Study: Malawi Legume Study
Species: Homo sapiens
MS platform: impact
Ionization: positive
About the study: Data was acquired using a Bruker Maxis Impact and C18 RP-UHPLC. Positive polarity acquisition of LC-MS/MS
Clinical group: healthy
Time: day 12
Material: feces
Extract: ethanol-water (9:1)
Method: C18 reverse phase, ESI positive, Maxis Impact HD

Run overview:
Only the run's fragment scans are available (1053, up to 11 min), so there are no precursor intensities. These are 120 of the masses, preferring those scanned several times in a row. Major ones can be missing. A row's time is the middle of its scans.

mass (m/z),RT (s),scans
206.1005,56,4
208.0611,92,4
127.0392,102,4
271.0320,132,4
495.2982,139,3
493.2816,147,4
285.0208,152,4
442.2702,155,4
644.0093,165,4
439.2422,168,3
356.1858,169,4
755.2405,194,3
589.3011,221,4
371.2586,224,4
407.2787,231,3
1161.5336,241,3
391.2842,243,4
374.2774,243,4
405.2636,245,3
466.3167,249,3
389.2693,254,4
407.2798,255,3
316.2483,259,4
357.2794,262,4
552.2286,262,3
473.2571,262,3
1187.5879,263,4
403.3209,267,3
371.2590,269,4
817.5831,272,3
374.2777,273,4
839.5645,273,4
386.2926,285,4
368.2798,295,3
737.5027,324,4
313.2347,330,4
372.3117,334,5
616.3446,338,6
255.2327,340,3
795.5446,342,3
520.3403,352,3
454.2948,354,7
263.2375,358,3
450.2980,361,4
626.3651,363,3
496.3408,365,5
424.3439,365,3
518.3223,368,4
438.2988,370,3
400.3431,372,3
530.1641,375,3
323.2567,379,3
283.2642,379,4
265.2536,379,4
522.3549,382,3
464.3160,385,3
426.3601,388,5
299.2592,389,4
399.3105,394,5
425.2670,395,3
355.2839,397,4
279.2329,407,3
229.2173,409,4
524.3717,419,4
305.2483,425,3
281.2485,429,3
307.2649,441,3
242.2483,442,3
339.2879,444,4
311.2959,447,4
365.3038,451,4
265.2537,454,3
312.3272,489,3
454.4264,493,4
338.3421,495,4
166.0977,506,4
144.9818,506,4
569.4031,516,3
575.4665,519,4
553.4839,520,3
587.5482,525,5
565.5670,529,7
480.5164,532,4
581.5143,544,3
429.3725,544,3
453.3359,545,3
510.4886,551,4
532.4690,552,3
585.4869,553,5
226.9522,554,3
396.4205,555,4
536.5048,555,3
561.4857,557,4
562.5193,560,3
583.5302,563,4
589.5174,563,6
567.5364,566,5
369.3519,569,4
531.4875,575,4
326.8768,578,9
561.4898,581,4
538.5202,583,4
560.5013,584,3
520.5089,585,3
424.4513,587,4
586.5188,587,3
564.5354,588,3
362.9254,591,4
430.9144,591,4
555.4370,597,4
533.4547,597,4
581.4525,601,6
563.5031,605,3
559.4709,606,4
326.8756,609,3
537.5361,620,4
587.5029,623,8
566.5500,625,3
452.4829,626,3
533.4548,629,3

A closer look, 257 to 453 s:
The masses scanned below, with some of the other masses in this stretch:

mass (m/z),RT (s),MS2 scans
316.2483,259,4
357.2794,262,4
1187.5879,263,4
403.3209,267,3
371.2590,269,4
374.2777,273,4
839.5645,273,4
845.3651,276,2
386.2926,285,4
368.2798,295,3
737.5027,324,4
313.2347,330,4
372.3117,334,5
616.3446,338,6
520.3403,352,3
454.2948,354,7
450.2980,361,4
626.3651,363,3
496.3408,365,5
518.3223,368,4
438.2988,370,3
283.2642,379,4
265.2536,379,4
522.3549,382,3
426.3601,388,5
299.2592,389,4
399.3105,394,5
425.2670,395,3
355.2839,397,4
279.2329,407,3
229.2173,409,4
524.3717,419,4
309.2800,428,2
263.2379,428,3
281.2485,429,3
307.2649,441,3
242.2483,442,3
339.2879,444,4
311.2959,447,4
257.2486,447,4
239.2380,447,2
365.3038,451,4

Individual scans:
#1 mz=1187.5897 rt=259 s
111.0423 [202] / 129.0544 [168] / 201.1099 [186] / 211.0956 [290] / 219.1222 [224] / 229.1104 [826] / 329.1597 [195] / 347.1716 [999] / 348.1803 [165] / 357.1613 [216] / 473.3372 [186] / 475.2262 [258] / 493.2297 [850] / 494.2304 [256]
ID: Composition C58H91O25+; not identified further.
Peaks:
  493.2297 C22H37O12+
  475.2262 C33H31O3+
  347.1716 C16H27O8+
  329.1597 C16H25O7+
  219.1222 C10H19O5+
  211.0956 C11H15O4+
  129.0544 C6H9O3+

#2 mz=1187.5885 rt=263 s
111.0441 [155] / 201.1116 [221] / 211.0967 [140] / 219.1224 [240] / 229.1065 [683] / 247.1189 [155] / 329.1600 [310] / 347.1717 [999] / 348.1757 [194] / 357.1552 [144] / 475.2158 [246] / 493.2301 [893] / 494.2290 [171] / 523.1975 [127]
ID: Composition C58H91O25+; not identified further. Likely class: Steroids and steroid derivatives.
Peaks:
  494.2290 C29H34O7+•
  493.2301 C22H37O12+
  475.2158 C22H35O11+
  357.1552 C17H25O8+
  347.1717 C16H27O8+
  329.1600 C16H25O7+
  247.1189 C11H19O6+
  229.1065 C11H17O5+
  219.1224 C10H19O5+
  211.0967 C11H15O4+
  201.1116 C10H17O4+
  111.0441 C6H7O2+

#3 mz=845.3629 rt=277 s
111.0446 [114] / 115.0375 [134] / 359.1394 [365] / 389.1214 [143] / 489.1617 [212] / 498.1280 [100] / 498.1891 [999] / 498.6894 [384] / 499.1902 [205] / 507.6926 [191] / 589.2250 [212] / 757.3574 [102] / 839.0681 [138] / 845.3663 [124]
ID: Fragments with one fitting formula: 111.0446 C6H7O2+. No formula scored well. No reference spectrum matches.

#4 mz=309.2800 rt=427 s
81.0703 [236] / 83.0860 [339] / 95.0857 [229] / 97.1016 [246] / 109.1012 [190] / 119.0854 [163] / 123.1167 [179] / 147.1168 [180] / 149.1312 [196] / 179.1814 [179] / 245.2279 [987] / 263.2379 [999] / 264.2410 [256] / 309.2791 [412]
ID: Tentatively the lipid FA 18:2 ethyl ester (C20H36O2, [M+H]+).
Peaks:
  309.2791 precursor
  263.2379 C18H31O+
  245.2279 C18H29+
  147.1168 C11H15+
  123.1167 C9H15+
  119.0854 C9H11+
  109.1012 C8H13+
  97.1016 C7H13+
  95.0857 C7H11+
  83.0860 C6H11+
  81.0703 C6H9+

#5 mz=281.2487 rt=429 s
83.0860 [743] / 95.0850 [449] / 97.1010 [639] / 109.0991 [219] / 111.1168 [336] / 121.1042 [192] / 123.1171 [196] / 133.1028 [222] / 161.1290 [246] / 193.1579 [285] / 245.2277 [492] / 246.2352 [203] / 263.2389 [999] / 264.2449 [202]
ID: C18H33O2+; most likely C18H32O2 as [M+H]+. No structure assigned. Likely class: Fatty Acyls.
Peaks:
  263.2389 C18H31O+
  246.2352 C18H30+•
  245.2277 C18H29+
  193.1579 C13H21O+
  123.1171 C9H15+
  111.1168 C8H15+
  97.1010 C7H13+
  95.0850 C7H11+
  83.0860 C6H11+

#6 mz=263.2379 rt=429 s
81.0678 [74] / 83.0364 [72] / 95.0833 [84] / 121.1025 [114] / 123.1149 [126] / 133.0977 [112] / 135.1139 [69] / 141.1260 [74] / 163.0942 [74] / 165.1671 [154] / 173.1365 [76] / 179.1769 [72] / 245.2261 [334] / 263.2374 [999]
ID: Elutes with scan 5, and together they fit one molecule, C18H32O2, as [M+H]+ there and [M+H-H2O]+ here. That would make the ion C18H31O+.

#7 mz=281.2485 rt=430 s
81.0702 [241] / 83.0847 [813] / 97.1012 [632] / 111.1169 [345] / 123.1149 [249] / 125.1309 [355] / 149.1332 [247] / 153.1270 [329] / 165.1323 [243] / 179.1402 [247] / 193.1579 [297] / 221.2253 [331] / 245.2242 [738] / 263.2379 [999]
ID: C18H33O2+; most likely C18H32O2 as [M+H]+. No structure assigned. Likely class: Fatty Acyls.
Peaks:
  263.2379 C18H31O+
  193.1579 C13H21O+
  153.1270 C10H17O+
  149.1332 C11H17+
  111.1169 C8H15+
  97.1012 C7H13+
  83.0847 C6H11+
  81.0702 C6H9+

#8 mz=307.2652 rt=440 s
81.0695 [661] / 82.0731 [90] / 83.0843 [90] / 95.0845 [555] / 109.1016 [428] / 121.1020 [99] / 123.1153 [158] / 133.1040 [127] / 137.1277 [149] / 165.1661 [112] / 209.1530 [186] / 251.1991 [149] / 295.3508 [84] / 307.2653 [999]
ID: Composition C20H35O2+; not identified further. This scan alone may not settle the call.

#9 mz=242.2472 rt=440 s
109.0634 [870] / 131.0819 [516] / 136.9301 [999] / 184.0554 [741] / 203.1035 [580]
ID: Best ion formula, uncertain: C15H32NO+. This scan alone may not settle the call.

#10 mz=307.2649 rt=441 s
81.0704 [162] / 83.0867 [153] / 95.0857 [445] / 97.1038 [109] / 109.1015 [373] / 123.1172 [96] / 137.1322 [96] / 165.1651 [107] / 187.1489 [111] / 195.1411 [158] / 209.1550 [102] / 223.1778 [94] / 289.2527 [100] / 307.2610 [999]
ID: Ranked ion formulas (unconfirmed): C20H35O2+ 0.79. The first would be C20H34O2 as [M+H]+. If C20H35O2+: fragments: 289.2527 C20H33O+, 209.1550 C13H21O2+, 137.1322 C10H17+, 123.1172 C9H15+, 109.1015 C8H13+, 95.0857 C7H11+, 81.0704 C6H9+. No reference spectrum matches.

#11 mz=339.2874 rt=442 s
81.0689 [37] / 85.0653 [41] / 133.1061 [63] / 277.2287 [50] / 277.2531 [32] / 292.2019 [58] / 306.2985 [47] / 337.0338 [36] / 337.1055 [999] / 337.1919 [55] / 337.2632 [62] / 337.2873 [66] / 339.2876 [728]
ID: Best ion formula, uncertain: C19H40NaO3+. This ion alone may not settle the call.

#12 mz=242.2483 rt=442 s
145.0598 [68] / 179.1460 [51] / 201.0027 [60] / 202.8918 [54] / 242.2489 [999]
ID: Best ion formula, uncertain: C15H32NO+. This scan alone may not settle the call.

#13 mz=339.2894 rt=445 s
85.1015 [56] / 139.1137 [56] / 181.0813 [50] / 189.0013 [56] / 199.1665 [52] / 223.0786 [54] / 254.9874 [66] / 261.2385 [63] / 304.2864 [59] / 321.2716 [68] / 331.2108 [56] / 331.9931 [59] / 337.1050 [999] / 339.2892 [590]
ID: Best ion formula, uncertain: C21H39O3+. This scan alone may not settle the call. Some main peaks are unassigned, so the spectrum may be mixed.

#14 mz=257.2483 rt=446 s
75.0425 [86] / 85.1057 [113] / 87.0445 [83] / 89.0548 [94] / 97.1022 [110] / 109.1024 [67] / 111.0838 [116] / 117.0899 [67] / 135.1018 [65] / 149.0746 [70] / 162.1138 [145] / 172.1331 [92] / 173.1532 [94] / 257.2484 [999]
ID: C16H33O2+; most likely C16H32O2 as [M+H]+. No structure assigned.

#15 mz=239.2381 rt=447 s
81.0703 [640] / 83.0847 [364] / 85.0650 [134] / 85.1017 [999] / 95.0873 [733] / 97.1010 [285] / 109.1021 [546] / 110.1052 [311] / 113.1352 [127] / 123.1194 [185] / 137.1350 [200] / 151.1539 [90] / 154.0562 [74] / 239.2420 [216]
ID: C16H31O+; most likely C16H32O2 as [M+H-H2O]+. No structure assigned. Likely class: Fatty Acyls. This scan alone may not settle the call.
Possible structures for C16H32O2 [M+H-H2O]+ (probability):
  Palmitic acid, CCCCCCCCCCCCCCCC(=O)O 42%
  2,3-dimethyltetradecanoic acid, CCCCCCCCCCCC(C)C(C)C(=O)O 3%
  other 55%
Peaks:
  109.1021 C8H13+
  97.1010 C7H13+
  85.1017 C6H13+
  85.0650 C5H9O+
  83.0847 C6H11+
  81.0703 C6H9+

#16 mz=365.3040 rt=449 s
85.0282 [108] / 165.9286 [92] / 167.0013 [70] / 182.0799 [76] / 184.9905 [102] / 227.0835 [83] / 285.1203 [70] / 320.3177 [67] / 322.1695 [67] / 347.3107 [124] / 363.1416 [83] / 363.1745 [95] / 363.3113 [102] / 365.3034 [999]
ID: Best ion formula, uncertain: C23H41O3+. This scan alone may not settle the call.

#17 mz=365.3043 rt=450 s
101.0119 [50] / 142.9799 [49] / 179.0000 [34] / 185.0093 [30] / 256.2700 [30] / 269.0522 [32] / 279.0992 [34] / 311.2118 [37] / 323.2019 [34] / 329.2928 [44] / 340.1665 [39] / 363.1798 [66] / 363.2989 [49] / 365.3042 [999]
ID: Best ion formula, uncertain: C23H41O3+. This scan alone may not settle the call.

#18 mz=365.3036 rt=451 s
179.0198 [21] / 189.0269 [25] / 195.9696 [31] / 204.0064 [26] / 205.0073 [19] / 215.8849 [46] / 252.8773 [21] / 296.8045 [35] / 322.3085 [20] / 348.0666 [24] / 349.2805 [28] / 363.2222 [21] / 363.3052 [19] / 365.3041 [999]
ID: Best ion formula, uncertain: C23H41O3+. This scan alone may not settle the call.

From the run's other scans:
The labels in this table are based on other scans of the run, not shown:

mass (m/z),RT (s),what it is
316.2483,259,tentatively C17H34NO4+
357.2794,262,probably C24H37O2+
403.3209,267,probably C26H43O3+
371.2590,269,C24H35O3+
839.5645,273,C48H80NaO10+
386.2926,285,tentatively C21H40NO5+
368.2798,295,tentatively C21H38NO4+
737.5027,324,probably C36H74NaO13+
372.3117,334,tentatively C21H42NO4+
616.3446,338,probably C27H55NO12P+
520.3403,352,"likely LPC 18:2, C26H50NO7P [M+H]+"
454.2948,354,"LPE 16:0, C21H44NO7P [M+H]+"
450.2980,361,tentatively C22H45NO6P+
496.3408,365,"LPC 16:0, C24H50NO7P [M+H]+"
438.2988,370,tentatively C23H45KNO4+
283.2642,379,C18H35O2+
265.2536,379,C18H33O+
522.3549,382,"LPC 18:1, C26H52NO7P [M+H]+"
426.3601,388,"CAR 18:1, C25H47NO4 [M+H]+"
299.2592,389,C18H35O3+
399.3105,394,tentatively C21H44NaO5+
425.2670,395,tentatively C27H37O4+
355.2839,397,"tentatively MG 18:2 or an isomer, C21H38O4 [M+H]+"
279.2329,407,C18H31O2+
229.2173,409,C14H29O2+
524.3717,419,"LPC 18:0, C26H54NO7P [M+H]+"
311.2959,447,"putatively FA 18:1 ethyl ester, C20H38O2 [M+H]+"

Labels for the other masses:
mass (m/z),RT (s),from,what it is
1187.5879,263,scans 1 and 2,C58H91O25+
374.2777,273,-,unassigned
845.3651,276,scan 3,unassigned
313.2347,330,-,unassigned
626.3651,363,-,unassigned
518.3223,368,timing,probably [M+Na]+ of the molecule that gives 496.3408 (LPC 16:0)
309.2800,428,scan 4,"tentatively FA 18:2 ethyl ester, C20H36O2 [M+H]+"
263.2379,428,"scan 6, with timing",probably [M+H-H2O]+ of the molecule that gives 281.2485 (C18H32O2)
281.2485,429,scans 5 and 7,probably C18H32O2 [M+H]+
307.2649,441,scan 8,probably C20H35O2+
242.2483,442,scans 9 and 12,tentatively C15H32NO+
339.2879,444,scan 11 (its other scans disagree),tentatively C19H40NaO3+
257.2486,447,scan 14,probably C16H32O2 [M+H]+
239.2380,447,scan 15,probably C16H32O2 [M+H-H2O]+
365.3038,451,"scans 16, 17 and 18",tentatively C23H41O3+

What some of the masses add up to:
- At 365 s, 2 masses probably come from one molecule, LPC 16:0 (C24H50NO7P): 496.3408 [M+H]+ and 518.3223 [M+Na]+.
- At 429 s, 2 masses probably come from one molecule, C18H32O2: 281.2485 [M+H]+ and 263.2379 [M+H-H2O]+.